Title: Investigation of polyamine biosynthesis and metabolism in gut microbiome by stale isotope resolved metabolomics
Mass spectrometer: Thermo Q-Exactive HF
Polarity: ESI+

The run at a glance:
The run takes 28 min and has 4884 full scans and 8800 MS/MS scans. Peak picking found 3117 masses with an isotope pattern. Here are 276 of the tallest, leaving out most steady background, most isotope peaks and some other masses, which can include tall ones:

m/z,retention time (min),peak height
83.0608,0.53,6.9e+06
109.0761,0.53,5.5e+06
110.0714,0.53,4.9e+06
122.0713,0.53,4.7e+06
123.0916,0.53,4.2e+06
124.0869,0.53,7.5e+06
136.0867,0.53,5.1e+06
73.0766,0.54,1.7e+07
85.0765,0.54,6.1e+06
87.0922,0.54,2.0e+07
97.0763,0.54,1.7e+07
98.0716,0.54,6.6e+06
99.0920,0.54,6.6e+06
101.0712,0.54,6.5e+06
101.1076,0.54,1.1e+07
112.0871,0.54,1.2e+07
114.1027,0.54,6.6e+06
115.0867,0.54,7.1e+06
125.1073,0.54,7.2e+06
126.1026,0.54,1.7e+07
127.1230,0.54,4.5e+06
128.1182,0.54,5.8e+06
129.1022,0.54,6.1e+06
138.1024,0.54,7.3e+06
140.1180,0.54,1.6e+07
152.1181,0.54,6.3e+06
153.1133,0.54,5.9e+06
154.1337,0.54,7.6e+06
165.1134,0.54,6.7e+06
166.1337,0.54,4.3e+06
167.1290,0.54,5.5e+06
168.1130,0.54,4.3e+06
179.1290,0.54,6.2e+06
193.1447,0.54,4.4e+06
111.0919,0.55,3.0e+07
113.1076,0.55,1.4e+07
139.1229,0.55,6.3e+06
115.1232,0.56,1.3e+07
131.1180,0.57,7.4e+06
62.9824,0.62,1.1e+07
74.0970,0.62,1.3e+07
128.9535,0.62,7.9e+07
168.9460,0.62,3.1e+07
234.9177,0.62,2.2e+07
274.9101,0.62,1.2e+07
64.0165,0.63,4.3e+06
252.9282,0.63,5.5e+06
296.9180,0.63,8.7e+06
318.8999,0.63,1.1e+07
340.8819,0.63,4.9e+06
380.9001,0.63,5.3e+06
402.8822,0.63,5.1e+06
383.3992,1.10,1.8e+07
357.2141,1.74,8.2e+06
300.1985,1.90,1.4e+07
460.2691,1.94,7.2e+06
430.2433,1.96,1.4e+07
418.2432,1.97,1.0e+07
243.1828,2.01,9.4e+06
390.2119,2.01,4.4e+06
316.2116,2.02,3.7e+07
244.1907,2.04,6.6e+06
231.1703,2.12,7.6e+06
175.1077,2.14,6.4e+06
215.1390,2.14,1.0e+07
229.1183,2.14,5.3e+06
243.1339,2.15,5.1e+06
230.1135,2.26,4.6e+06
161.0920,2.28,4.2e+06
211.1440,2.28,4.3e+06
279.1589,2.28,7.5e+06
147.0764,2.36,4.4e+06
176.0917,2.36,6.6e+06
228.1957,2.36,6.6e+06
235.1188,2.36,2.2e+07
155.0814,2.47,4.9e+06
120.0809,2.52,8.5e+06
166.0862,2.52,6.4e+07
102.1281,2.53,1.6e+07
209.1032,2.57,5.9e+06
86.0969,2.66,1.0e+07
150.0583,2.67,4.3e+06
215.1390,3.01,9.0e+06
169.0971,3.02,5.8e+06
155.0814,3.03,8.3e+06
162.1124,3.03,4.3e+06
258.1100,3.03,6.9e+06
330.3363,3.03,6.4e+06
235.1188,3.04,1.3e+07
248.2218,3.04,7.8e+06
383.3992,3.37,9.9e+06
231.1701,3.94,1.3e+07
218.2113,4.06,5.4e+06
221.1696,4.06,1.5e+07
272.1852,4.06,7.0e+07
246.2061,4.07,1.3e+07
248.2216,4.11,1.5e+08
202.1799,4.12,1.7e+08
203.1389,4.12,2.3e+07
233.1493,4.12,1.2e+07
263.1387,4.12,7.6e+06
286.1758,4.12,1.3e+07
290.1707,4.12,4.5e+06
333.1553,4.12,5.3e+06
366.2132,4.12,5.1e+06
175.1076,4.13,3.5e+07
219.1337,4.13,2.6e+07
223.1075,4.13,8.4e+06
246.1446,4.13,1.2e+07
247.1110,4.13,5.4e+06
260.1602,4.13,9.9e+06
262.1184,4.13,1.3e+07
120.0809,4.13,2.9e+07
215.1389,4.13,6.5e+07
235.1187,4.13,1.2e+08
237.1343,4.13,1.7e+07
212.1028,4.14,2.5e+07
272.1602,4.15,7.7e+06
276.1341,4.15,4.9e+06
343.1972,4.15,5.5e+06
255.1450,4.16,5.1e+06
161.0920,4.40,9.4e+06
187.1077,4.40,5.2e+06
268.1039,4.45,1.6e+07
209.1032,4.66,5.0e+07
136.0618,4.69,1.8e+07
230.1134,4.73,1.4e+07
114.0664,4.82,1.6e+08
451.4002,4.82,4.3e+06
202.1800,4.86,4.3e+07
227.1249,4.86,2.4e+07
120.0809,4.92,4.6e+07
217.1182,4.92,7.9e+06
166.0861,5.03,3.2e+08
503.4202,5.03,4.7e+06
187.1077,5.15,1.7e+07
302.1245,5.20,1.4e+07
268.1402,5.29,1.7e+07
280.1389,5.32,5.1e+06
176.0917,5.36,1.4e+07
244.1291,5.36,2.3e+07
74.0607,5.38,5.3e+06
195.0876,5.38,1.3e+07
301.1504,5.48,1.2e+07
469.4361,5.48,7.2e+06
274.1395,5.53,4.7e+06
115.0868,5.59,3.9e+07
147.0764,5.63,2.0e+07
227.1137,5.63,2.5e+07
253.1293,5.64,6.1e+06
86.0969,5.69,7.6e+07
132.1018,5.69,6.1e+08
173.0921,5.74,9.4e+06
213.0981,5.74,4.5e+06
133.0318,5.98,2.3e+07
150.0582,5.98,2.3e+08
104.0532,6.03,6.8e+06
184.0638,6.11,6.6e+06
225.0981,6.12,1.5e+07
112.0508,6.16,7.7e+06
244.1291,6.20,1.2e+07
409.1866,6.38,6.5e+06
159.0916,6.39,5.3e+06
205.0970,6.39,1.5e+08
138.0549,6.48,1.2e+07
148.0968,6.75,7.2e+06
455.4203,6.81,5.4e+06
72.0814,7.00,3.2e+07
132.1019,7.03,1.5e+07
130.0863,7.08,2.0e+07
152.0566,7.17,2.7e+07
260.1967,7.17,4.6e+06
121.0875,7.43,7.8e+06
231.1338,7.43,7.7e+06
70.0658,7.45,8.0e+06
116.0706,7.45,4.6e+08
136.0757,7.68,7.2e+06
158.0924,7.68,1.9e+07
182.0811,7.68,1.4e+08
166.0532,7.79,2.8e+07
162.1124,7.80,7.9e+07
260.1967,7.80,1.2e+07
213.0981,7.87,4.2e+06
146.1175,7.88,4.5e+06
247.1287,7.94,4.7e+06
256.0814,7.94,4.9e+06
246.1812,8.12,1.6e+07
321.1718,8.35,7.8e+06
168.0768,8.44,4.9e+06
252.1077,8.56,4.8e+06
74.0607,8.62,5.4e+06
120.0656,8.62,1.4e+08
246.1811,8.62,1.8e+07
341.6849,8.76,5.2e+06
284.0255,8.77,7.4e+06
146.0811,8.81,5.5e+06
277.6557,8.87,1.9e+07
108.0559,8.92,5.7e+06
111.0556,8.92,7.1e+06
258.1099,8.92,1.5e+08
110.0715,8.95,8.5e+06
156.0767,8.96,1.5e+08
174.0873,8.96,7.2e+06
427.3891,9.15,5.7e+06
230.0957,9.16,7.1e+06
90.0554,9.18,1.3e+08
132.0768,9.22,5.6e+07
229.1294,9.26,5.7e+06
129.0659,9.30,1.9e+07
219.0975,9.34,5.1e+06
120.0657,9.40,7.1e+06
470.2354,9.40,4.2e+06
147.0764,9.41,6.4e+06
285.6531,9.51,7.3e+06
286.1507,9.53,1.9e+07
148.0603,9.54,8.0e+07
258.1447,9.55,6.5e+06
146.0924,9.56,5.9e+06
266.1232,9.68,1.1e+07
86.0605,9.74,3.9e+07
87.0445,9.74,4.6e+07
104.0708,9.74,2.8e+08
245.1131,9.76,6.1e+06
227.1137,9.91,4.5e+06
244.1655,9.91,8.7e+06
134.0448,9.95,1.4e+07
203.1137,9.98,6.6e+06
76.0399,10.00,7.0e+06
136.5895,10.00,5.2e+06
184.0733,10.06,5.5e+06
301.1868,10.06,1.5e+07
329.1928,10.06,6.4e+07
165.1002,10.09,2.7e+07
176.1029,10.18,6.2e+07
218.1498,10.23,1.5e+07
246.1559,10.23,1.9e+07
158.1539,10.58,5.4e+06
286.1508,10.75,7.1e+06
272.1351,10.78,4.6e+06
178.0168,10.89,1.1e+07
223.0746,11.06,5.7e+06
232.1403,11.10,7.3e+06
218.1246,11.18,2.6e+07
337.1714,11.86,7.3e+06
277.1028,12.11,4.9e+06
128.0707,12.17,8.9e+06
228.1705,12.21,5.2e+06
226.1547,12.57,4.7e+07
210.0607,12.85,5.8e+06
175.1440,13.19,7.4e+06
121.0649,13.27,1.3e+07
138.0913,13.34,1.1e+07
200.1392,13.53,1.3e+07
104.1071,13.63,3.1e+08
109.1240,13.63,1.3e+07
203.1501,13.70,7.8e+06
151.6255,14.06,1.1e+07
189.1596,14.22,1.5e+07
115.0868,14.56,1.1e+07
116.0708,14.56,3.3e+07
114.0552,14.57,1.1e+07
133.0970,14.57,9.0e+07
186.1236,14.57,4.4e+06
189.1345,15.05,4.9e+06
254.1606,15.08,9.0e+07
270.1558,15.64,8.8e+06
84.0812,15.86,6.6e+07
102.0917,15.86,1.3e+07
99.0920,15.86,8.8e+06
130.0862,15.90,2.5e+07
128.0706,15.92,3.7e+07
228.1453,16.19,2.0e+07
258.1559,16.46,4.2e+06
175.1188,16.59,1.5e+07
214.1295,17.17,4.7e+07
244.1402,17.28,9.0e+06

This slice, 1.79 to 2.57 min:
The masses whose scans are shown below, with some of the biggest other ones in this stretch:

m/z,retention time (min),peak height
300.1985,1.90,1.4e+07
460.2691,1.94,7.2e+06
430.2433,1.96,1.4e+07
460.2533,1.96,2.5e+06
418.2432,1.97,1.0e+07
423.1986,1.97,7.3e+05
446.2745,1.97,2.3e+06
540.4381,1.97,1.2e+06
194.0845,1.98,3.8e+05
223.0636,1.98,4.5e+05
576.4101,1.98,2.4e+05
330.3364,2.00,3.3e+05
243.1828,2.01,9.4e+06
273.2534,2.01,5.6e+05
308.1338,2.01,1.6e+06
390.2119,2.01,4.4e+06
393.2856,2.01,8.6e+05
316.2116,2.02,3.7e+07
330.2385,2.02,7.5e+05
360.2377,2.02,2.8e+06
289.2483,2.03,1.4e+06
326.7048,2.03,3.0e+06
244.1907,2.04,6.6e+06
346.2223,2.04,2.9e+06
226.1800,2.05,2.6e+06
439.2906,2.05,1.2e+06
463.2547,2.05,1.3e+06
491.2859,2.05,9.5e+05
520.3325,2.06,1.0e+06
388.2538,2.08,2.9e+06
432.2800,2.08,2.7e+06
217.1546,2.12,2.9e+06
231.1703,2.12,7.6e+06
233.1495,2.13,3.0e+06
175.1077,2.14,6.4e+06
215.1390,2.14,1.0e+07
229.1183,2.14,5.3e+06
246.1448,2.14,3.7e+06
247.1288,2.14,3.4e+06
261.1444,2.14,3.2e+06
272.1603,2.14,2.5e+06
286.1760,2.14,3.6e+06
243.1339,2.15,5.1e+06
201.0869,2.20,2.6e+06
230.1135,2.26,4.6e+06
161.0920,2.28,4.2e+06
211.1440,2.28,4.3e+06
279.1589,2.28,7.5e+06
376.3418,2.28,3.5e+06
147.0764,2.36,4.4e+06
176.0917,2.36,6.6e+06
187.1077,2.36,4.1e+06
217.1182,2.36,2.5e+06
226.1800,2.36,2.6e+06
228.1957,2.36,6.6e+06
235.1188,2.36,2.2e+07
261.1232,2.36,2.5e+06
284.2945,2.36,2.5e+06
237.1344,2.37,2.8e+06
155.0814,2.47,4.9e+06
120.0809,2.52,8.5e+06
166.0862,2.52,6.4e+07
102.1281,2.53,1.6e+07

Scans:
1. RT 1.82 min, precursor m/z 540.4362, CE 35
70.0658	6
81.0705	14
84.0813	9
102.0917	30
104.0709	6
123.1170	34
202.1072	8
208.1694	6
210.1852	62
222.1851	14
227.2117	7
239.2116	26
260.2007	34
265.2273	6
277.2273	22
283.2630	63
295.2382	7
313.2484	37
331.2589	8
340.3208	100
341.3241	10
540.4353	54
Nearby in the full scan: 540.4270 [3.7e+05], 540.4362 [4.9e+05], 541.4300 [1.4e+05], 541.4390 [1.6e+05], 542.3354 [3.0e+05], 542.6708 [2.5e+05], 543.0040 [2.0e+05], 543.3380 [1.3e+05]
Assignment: Low-mass fragments fit 123.1170 C9H15+, 104.0709 C4H10NO2+, 102.0917 C5H12NO+, 84.0813 C5H10N+, 81.0705 C6H9+, 70.0658 C4H8N+. Tentative formulas, best first: C30H58N3O5+, score 0.32.

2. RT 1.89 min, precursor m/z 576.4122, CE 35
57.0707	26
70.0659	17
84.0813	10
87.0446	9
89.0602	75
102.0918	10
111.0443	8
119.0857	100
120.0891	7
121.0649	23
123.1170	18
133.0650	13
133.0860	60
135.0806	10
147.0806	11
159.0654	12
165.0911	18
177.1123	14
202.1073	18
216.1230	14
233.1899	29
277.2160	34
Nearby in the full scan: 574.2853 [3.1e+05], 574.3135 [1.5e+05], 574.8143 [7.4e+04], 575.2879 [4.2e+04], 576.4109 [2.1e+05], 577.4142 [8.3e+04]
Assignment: Low-mass fragments fit 159.0654 C7H11O4+, 135.0806 C9H11O+, 133.0860 C6H13O3+, 123.1170 C9H15+, 121.0649 C8H9O+, 119.0857 C9H11+, 111.0443 C6H7O2+, 102.0918 C5H12NO+, 89.0602 C4H9O2+, 87.0446 C4H7O2+, 84.0813 C5H10N+.

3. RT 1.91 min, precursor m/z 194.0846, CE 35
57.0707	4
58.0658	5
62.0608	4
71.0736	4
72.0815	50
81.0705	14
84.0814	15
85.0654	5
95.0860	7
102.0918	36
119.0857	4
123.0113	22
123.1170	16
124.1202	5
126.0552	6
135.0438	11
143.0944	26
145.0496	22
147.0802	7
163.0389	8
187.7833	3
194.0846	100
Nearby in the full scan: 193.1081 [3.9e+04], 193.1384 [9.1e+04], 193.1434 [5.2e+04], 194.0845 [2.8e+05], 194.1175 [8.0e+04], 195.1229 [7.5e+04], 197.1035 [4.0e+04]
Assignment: Ion C7H16NO3S+, likely [M+H-H2O]+ of C7H17NO4S; structure open. A better scan would help confirm this. Estimated probability 0.71.
Chance of each structure for C7H17NO4S [M+H-H2O]+:
  3-[2-hydroxypropyl(methyl)amino]propane-1-sulfonic acid, CC(O)CN(C)CCCS(=O)(=O)O 32%
  not listed 68%
Fragment ions:
  194.0846: precursor
  126.0552: C6H8NO2+
  123.0113: C3H7O3S+ (C4H9N lost)
  102.0918: C5H12NO+ (C2H4O2S lost)
  95.0860: C7H11+
  85.0654: C5H9O+
  84.0814: C5H10N+
  81.0705: C6H9+
  72.0815: C4H10N+
  62.0608: C2H8NO+
  58.0658: C3H8N+
  57.0707: C4H9+

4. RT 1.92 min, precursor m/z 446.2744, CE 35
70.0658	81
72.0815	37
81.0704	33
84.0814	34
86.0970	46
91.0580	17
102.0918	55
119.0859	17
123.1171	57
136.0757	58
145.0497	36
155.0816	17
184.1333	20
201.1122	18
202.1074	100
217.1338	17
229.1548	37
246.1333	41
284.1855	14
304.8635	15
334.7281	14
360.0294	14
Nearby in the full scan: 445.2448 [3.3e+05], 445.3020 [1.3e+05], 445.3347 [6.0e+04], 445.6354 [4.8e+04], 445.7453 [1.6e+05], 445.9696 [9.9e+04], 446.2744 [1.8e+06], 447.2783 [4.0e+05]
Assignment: Low-mass fragments fit 155.0816 C7H11N2O2+, 145.0497 C6H9O4+, 136.0757 C8H10NO+, 123.1171 C9H15+, 119.0859 C9H11+, 102.0918 C5H12NO+, 86.0970 C5H12N+, 84.0814 C5H10N+, 81.0704 C6H9+, 72.0815 C4H10N+, 70.0658 C4H8N+.

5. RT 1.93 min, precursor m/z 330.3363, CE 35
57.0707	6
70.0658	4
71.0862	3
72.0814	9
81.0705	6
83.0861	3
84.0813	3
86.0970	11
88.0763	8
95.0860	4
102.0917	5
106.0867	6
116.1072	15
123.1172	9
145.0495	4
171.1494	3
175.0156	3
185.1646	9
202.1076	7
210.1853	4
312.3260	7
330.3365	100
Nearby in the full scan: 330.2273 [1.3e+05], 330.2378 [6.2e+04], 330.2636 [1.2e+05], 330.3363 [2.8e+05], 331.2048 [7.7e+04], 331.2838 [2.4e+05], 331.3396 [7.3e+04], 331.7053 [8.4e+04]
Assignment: Composition C20H44NO2+; not identified further. Estimated probability 0.93.
Fragment ions:
  330.3365: precursor
  312.3260: C20H42NO+ (H2O lost)
  123.1172: C9H15+
  95.0860: C7H11+
  83.0861: C6H11+
  81.0705: C6H9+
  71.0862: C5H11+
  57.0707: C4H9+

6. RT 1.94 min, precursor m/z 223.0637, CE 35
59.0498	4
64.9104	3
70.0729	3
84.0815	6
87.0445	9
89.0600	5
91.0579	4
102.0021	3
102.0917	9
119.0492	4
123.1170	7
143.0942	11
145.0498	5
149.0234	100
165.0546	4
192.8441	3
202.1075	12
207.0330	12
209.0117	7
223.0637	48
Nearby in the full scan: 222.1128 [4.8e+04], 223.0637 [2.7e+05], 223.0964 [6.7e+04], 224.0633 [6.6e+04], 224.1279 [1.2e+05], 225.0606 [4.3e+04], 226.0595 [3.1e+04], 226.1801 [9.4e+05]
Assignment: Low-mass fragments fit 87.0445 C4H7O2+, 84.0815 C5H10N+.

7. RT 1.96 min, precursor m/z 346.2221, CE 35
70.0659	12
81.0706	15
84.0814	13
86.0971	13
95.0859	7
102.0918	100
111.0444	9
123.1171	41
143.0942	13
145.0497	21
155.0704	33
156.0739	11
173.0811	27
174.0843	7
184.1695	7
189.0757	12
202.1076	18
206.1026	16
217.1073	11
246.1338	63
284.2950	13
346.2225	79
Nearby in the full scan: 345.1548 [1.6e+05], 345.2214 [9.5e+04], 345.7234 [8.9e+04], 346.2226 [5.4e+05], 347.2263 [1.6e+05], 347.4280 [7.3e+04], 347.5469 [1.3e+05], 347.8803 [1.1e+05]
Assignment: Ion C17H32NO6+, likely [M+H]+ of C17H31NO6; structure open. Estimated probability 0.90.
Chance of each structure for C17H31NO6 [M+H]+:
  CC1(C)CC(O)CC(C)(C)N1CCOC(=O)CCC(=O)OCCO (in silico) 13%
  not listed 87%
Fragment ions:
  346.2225: precursor
  246.1338: C11H20NO5+
  217.1073: C10H17O5+
  206.1026: C8H16NO5+
  202.1076: C9H16NO4+
  189.0757: C8H13O5+
  184.1695: C11H22NO+
  173.0811: C8H13O4+
  155.0704: C8H11O3+
  145.0497: C6H9O4+
  123.1171: C9H15+
  111.0444: C6H7O2+
  102.0918: C5H12NO+
  95.0859: C7H11+
  86.0971: C5H12N+
  84.0814: C5H10N+
  81.0706: C6H9+
  70.0659: C4H8N+

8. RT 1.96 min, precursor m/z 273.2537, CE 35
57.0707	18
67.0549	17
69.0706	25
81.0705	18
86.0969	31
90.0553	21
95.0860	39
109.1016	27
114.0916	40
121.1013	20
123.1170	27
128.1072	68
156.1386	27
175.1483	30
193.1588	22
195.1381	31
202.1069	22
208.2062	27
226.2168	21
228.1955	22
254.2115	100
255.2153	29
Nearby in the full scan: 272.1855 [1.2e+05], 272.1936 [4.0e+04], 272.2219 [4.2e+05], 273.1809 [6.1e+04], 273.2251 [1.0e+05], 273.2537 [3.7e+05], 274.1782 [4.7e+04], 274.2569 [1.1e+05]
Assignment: Tentative composition C15H33N2O2+. A better scan would help confirm this. Estimated probability 0.71.
Fragment ions:
  228.1955: C13H26NO2+ (C2H7N lost)
  226.2168: C14H28NO+ (CH5NO lost)
  208.2062: C14H26N+
  156.1386: C9H18NO+
  128.1072: C7H14NO+
  123.1170: C9H15+
  121.1013: C9H13+
  114.0916: C6H12NO+
  109.1016: C8H13+
  95.0860: C7H11+
  90.0553: C3H8NO2+
  86.0969: C5H12N+
  81.0705: C6H9+
  69.0706: C5H9+
  67.0549: C5H7+
  57.0707: C4H9+

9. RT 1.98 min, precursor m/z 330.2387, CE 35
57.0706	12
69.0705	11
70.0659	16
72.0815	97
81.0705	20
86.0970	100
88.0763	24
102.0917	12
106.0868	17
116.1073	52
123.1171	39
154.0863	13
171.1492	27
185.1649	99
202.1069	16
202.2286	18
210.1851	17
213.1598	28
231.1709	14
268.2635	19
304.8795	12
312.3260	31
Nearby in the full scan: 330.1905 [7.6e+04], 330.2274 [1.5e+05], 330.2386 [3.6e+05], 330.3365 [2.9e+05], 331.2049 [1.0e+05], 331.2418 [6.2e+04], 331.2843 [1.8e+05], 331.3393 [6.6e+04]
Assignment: Ion C16H32N3O4+, likely [M+H]+ of C16H31N3O4; structure open. Estimated probability 0.85. The spectrum may be mixed.
Fragment ions:
  231.1709: C11H23N2O3+ (C5H9NO lost)
  213.1598: C11H21N2O2+
  210.1851: C13H24NO+
  202.2286: C11H28N3+
  185.1649: C10H21N2O+
  171.1492: C9H19N2O+
  154.0863: C8H12NO2+
  123.1171: C9H15+
  116.1073: C6H14NO+
  106.0868: C4H12NO2+
  102.0917: C5H12NO+
  88.0763: C4H10NO+
  86.0970: C5H12N+
  81.0705: C6H9+
  72.0815: C4H10N+
  70.0659: C4H8N+
  69.0705: C5H9+
  57.0706: C4H9+

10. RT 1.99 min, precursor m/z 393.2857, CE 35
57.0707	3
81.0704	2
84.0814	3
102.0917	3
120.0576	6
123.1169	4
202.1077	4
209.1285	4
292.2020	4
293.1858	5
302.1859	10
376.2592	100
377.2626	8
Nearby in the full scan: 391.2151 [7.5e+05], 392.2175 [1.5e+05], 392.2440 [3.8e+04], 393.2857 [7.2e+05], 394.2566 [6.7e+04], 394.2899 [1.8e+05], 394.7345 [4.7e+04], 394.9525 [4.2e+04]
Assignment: [M+NH4]+ of C21H33N3O3; best candidate, uncertain: CC(C)(C)C(=O)Nc1cc(NC(=O)C(C)(C)C)cc(NC(=O)C(C)(C)C)c1. Estimated probability 0.64. Likely class: Benzene and substituted derivatives.
Chance of each structure for C21H33N3O3 [M+NH4]+:
  CC(C)(C)C(=O)Nc1cc(NC(=O)C(C)(C)C)cc(NC(=O)C(C)(C)C)c1 64%
  N-[3,5-bis(2-methylbutanoylamino)phenyl]-2-methylbutanamide, CCC(C)C(=O)Nc1cc(NC(=O)C(C)CC)cc(NC(=O)C(C)CC)c1 5%
  not listed 31%
Fragment ions:
  376.2592: C21H34N3O3+ (NH3 lost)
  293.1858: C16H25N2O3+

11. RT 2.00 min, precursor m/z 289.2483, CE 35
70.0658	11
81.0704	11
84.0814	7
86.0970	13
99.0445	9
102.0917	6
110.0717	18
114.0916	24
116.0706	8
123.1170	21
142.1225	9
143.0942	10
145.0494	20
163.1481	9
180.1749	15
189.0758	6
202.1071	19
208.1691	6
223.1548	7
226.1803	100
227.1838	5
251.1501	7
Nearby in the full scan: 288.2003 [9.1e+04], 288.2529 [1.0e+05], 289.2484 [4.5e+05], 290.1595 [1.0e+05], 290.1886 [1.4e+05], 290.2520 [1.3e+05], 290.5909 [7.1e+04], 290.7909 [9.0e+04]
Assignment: Tentative composition C15H33N2O3+. Another ion of the same compound would help confirm this. Estimated probability 0.88.
Fragment ions:
  226.1803: C13H24NO2+
  208.1691: C13H22NO+
  180.1749: C12H22N+
  163.1481: C12H19+
  142.1225: C8H16NO+
  123.1170: C9H15+
  116.0706: C5H10NO2+
  114.0916: C6H12NO+
  102.0917: C5H12NO+
  99.0445: C5H7O2+
  86.0970: C5H12N+
  84.0814: C5H10N+
  81.0704: C6H9+
  70.0658: C4H8N+

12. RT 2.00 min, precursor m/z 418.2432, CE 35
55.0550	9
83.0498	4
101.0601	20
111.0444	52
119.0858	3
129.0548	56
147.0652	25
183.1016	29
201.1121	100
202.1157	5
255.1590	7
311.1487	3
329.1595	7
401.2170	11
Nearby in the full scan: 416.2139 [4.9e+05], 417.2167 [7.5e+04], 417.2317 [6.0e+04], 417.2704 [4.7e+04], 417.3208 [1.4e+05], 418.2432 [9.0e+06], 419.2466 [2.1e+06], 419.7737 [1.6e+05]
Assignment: Level 3: C20H32O8 | [M+NH4]+ | (AA-BD)2 cylic or isomer | O1CCCCOC(=O)CCCCC(=O)OCCCCOC(=O)CCCCC1=O.
Fragment ions:
  401.2170: C20H33O8+ (NH3 lost)
  255.1590: C14H23O4+
  201.1121: C10H17O4+
  183.1016: C10H15O3+
  147.0652: C6H11O4+
  129.0548: C6H9O3+
  111.0444: C6H7O2+
  101.0601: C5H9O2+
  83.0498: C5H7O+
  55.0550: C4H7+

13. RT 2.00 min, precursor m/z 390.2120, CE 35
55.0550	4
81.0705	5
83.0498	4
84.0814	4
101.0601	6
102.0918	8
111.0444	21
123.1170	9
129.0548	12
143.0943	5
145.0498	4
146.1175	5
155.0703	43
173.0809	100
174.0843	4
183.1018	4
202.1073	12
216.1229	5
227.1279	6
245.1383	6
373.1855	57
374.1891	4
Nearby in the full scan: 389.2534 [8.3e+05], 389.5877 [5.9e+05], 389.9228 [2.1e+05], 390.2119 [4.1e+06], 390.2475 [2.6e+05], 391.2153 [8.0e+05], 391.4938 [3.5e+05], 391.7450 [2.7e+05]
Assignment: Composition C18H32NO8+; not identified further. Estimated probability 1.00. Likely class: Carboxylic acids and derivatives.
Fragment ions:
  373.1855: C18H29O8+ (NH3 lost)
  245.1383: C12H21O5+
  227.1279: C12H19O4+
  216.1229: C10H18NO4+
  202.1073: C9H16NO4+
  183.1018: C10H15O3+
  173.0809: C8H13O4+
  155.0703: C8H11O3+
  145.0498: C6H9O4+
  129.0548: C6H9O3+
  123.1170: C9H15+
  111.0444: C6H7O2+
  101.0601: C5H9O2+
  81.0705: C6H9+

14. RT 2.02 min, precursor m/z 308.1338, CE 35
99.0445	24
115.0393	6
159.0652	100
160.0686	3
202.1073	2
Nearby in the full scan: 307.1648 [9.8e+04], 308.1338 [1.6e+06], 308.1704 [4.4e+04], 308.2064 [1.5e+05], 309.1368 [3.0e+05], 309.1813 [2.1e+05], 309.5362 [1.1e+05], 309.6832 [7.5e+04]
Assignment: Composition C12H22NO8+; not identified further. Estimated probability 0.99.
Fragment ions:
  159.0652: C7H11O4+
  115.0393: C5H7O3+
  99.0445: C5H7O2+

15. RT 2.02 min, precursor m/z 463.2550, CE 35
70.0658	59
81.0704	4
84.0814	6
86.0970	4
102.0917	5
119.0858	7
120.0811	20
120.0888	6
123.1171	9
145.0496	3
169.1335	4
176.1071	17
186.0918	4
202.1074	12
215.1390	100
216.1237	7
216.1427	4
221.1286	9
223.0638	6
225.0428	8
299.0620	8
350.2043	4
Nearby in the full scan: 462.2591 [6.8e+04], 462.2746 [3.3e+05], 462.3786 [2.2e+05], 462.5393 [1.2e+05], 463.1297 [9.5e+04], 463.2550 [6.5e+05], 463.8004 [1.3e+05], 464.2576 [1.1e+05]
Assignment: Ion C23H35N4O6+, likely [M+H]+ of C23H34N4O6; structure open. Estimated probability 0.98.
Fragment ions:
  221.1286: C12H17N2O2+
  216.1237: C10H18NO4+
  215.1390: C10H19N2O3+
  202.1074: C9H16NO4+
  176.1071: C11H14NO+
  123.1171: C9H15+
  120.0811: C8H10N+
  119.0858: C9H11+
  102.0917: C5H12NO+
  86.0970: C5H12N+
  84.0814: C5H10N+
  81.0704: C6H9+
  70.0658: C4H8N+

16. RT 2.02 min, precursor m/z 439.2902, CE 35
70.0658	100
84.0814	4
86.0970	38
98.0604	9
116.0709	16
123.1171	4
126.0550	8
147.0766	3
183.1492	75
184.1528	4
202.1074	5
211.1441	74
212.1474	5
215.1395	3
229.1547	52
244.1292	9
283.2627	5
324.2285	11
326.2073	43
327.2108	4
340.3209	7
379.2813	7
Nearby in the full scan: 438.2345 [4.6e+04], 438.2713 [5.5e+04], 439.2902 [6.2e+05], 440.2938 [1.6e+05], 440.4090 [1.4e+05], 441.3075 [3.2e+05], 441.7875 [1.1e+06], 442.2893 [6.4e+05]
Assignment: Ion C22H39N4O5+, likely [M+H]+ of C22H38N4O5; structure open. Estimated probability 0.97. Likely class: Polypeptides.
Chance of each structure for C22H38N4O5 [M+H]+:
  CC(C)CC(N)C(=O)N1CCCC1C(=O)N1CCCC1C(=O)NC(CC(C)C)C(=O)O 4%
  CCC(C)C(NC(=O)C1CCCN1C(=O)C1CCCN1C(=O)C(N)CC(C)C)C(=O)O (in silico) 4%
  CCC(C)C(N)C(=O)N1CCCC1C(=O)N1CCCC1C(=O)NC(C(=O)O)C(C)CC (in silico) 3%
  CCC(C)C(N)C(=O)N1CCCC1C(=O)N1CCCC1C(=O)NC(CC(C)C)C(=O)O (in silico) 3%
  not listed 86%
Fragment ions:
  326.2073: C16H28N3O4+
  324.2285: C17H30N3O3+
  244.1292: C10H18N3O4+
  229.1547: C11H21N2O3+
  211.1441: C11H19N2O2+
  202.1074: C9H16NO4+
  183.1492: C10H19N2O+
  126.0550: C6H8NO2+
  116.0709: C5H10NO2+
  98.0604: C5H8NO+
  86.0970: C5H12N+
  84.0814: C5H10N+
  70.0658: C4H8N+

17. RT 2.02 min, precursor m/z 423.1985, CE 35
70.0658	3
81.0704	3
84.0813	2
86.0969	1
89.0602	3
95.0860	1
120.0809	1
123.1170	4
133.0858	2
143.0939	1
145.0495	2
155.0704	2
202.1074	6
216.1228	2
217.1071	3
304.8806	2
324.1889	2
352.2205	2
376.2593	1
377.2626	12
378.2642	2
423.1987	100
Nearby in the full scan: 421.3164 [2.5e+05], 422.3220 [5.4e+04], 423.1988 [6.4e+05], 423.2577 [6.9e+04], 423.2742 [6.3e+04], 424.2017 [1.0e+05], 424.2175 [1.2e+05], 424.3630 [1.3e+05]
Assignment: Appears at about the same time as scan 12, and the two masses fit one molecule, C20H32O8, as [M+NH4]+ there and [M+Na]+ here. From this scan alone: Low-mass fragments fit 155.0704 C8H11O3+, 133.0858 C6H13O3+, 123.1170 C9H15+, 120.0809 C8H10N+, 95.0860 C7H11+, 89.0602 C4H9O2+, 86.0969 C5H12N+, 84.0813 C5H10N+, 81.0704 C6H9+.

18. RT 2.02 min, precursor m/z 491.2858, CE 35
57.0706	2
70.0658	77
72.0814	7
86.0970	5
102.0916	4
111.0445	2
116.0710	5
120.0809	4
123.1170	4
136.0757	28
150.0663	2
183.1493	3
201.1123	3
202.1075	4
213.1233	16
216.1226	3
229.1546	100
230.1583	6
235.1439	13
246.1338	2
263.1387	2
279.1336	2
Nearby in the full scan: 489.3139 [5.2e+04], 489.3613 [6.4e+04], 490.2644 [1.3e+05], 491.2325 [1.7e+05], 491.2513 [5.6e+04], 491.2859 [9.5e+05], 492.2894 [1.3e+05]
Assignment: Ion C25H39N4O6+, likely [M+H]+ of C25H38N4O6; structure open. Estimated probability 0.84.
Chance of each structure for C25H38N4O6 [M+H]+:
  tyrosyl-l-valyl-l-prolyl-l-leucine, CC(C)CC(NC(=O)C1CCCN1C(=O)C(NC(=O)C(N)Cc1ccc(O)cc1)C(C)C)C(=O)O 18%
  CCC(C)C(NC(=O)C1CCCN1C(=O)C(NC(=O)C(N)Cc1ccc(O)cc1)C(C)C)C(=O)O (in silico) 3%
  not listed 79%
Fragment ions:
  235.1439: C13H19N2O2+
  229.1546: C11H21N2O3+
  213.1233: C10H17N2O3+
  136.0757: C8H10NO+
  123.1170: C9H15+
  116.0710: C5H10NO2+
  86.0970: C5H12N+
  72.0814: C4H10N+
  70.0658: C4H8N+

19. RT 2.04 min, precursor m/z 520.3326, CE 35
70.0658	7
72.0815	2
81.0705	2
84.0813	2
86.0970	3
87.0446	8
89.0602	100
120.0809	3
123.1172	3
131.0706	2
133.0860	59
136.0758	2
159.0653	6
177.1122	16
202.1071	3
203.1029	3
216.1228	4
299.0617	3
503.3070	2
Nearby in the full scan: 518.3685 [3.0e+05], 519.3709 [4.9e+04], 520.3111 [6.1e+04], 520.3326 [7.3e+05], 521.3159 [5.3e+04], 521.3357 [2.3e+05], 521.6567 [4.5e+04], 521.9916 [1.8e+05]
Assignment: Composition C22H50NO12+; not identified further. Estimated probability 0.98. Likely class: Organooxygen compounds.
Fragment ions:
  177.1122: C8H17O4+
  159.0653: C7H11O4+
  133.0860: C6H13O3+
  89.0602: C4H9O2+
  87.0446: C4H7O2+

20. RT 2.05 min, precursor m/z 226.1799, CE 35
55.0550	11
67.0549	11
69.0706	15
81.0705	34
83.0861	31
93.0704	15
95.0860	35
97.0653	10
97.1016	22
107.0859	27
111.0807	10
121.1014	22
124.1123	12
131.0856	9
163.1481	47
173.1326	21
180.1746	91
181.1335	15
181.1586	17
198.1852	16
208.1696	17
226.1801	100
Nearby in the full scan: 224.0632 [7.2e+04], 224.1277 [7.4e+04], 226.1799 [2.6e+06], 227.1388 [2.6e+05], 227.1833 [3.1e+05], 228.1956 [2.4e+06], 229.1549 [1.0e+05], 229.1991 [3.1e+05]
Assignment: Comes out with scan 11, which has this ion among its fragments, so it may be a piece broken off in the ion source. Going by this scan only: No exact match. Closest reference: FA 13:1;O2 ([M+H-H2O]+ 227.1642), shifted by -0.9840 (+HN -O). That gives C13H24NO2+. The scaffold is a hypothesis.
Fragment ions:
  226.1801: precursor
  181.1586: C12H21O+ (CH3NO lost)
  180.1746: C12H22N+ (CH2O2 lost)
  163.1481: C12H19+ (CH5NO2 lost)
  124.1123: C8H14N+
  121.1014: C9H13+
  111.0807: C7H11O+
  107.0859: C8H11+
  97.1016: C7H13+
  97.0653: C6H9O+
  95.0860: C7H11+
  93.0704: C7H9+
  83.0861: C6H11+
  81.0705: C6H9+
  69.0706: C5H9+
  67.0549: C5H7+
  55.0550: C4H7+

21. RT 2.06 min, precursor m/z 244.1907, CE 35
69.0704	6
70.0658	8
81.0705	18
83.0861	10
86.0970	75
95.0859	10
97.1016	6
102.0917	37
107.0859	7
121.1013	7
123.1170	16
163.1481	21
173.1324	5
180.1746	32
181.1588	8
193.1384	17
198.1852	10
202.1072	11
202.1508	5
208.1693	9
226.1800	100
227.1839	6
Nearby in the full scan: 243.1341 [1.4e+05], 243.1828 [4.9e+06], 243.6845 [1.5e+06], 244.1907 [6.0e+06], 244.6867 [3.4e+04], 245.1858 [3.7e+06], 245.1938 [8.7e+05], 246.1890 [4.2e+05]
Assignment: Composition C13H26NO3+; not identified further. Estimated probability 0.99.
Fragment ions:
  226.1800: C13H24NO2+ (H2O lost)
  208.1693: C13H22NO+ (2 H2O lost)
  198.1852: C12H24NO+ (CH2O2 lost)
  181.1588: C12H21O+ (CH5NO2 lost)
  180.1746: C12H22N+ (CH2O2 + H2O lost)
  173.1324: C13H17+
  163.1481: C12H19+
  123.1170: C9H15+
  121.1013: C9H13+
  107.0859: C8H11+
  102.0917: C5H12NO+
  97.1016: C7H13+
  95.0859: C7H11+
  86.0970: C5H12N+
  83.0861: C6H11+
  81.0705: C6H9+
  70.0658: C4H8N+
  69.0704: C5H9+

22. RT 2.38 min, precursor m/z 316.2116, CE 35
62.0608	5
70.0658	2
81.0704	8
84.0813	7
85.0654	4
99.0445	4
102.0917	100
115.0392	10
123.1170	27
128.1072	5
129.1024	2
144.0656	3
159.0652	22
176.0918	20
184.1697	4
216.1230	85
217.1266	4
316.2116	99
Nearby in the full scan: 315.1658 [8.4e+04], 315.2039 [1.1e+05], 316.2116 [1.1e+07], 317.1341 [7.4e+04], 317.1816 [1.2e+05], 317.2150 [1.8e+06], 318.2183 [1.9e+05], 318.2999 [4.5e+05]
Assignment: [M+H]+ of C16H29NO5; best candidate, uncertain: COC(=O)CCC(=O)OCCN1C(C)(C)CC(O)CC1(C)C. Estimated probability 0.62. Likely class: Fatty Acyls.
Chance of each structure for C16H29NO5 [M+H]+:
  COC(=O)CCC(=O)OCCN1C(C)(C)CC(O)CC1(C)C 62%
  C=C(CC(=O)OC)OOCCN1C(C)(C)CC(O)CC1(C)C 7%
  COC(=O)CCC(=O)OCCN1C(C)(C)CCC(O)C1(C)C 5%
  not listed 26%
Fragment ions:
  316.2116: precursor
  216.1230: C10H18NO4+
  184.1697: C11H22NO+
  176.0918: C7H14NO4+
  159.0652: C7H11O4+
  128.1072: C7H14NO+
  123.1170: C9H15+
  115.0392: C5H7O3+
  102.0917: C5H12NO+
  84.0813: C5H10N+
  81.0704: C6H9+
  62.0608: C2H8NO+

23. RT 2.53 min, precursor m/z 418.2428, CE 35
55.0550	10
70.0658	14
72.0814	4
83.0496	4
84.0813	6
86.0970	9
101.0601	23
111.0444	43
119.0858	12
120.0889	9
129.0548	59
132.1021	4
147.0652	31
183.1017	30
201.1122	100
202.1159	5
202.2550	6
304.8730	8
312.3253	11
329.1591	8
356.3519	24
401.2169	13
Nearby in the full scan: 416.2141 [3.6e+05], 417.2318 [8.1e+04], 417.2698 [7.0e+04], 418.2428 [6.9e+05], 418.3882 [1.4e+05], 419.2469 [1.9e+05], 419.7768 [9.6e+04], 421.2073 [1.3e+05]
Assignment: Composition C20H36NO8+; not identified further. Estimated probability 1.00.
Fragment ions:
  401.2169: C20H33O8+ (NH3 lost)
  201.1122: C10H17O4+
  183.1017: C10H15O3+
  147.0652: C6H11O4+
  129.0548: C6H9O3+
  119.0858: C9H11+
  111.0444: C6H7O2+
  101.0601: C5H9O2+
  83.0496: C5H7O+
  55.0550: C4H7+

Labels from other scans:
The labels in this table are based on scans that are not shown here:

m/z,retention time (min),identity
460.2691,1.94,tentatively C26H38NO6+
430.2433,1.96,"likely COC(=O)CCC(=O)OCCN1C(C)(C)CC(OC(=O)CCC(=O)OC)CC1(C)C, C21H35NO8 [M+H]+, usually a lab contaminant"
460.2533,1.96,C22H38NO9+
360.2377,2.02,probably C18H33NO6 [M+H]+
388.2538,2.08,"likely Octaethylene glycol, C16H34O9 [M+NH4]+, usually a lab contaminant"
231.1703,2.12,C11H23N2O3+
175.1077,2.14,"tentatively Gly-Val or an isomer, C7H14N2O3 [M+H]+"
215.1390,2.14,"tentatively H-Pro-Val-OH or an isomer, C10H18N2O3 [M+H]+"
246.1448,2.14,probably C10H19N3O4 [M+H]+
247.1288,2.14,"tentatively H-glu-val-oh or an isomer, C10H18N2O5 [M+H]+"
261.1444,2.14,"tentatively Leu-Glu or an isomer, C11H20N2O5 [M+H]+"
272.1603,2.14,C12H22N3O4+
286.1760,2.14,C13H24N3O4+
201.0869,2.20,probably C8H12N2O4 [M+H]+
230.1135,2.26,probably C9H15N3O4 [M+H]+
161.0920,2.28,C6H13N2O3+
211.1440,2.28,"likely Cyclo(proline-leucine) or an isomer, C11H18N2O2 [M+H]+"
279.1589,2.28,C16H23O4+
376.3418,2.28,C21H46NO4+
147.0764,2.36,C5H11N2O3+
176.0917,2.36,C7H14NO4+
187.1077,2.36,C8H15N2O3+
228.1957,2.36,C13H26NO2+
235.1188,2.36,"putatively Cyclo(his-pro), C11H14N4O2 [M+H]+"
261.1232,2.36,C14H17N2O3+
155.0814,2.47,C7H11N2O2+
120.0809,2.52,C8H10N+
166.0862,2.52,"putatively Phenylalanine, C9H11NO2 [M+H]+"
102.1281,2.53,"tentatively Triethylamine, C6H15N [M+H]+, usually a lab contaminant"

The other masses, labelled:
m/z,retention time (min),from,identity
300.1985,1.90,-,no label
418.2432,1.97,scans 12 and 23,"tentatively (AA-BD)2 cylic or an isomer, C20H32O8 [M+NH4]+, usually a lab contaminant"
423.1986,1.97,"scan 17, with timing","probably [M+Na]+ of the molecule that gives 418.2432 (tentatively (AA-BD)2 cylic or an isomer), usually a lab contaminant"
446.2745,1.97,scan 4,no label
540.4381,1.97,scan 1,no label
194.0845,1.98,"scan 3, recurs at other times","probably C7H17NO4S [M+H-H2O]+ (perhaps background, or a peak's tail)"
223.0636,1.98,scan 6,no label
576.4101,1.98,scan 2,no label
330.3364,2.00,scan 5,C20H44NO2+
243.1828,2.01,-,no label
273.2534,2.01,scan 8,tentatively C15H33N2O2+
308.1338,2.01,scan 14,C12H22NO8+
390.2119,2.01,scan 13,C18H32NO8+
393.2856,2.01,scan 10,"tentatively CC(C)(C)C(=O)Nc1cc(NC(=O)C(C)(C)C)cc(NC(=O)C(C)(C)C)c1, C21H33N3O3 [M+NH4]+, usually a lab contaminant"
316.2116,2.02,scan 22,"tentatively COC(=O)CCC(=O)OCCN1C(C)(C)CC(O)CC1(C)C, C16H29NO5 [M+H]+, usually a lab contaminant"
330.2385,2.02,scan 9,probably C16H31N3O4 [M+H]+ (the spectrum may be mixed)
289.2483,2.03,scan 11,tentatively C15H33N2O3+
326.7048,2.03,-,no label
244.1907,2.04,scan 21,C13H26NO3+
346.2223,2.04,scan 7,probably C17H31NO6 [M+H]+
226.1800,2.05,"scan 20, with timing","C13H24NO2+, probably an in-source fragment of the molecule that gives 244.1907 (C13H26NO3+)"
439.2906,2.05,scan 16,probably C22H38N4O5 [M+H]+
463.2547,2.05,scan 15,probably C23H34N4O6 [M+H]+
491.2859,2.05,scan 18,probably C25H38N4O6 [M+H]+
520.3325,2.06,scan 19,"C22H50NO12+, in a PEG-type series, so probably a contaminant"
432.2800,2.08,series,"probably a PEG-type polymer or detergent, in a series with steps of C2H4O"
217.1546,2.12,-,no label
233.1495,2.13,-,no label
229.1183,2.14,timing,probably [M+H-H2O]+ of the molecule that gives 247.1288 (tentatively H-glu-val-oh or an isomer)
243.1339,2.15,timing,probably [M+H-H2O]+ of the molecule that gives 261.1444 (tentatively Leu-Glu or an isomer)
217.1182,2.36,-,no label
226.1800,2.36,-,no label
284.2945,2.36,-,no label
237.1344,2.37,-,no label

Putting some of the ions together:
- At 1.97 min, 2 masses probably come from one molecule, tentatively (AA-BD)2 cylic or an isomer (C20H32O8), usually a lab contaminant: 418.2432 [M+NH4]+ and 423.1986 [M+Na]+.
- At 2.14 min, 2 masses probably come from one molecule, tentatively H-glu-val-oh or an isomer (C10H18N2O5): 247.1288 [M+H]+ and 229.1183 [M+H-H2O]+.
- At 2.14 min, 2 masses probably come from one molecule, tentatively Leu-Glu or an isomer (C11H20N2O5): 261.1444 [M+H]+ and 243.1339 [M+H-H2O]+.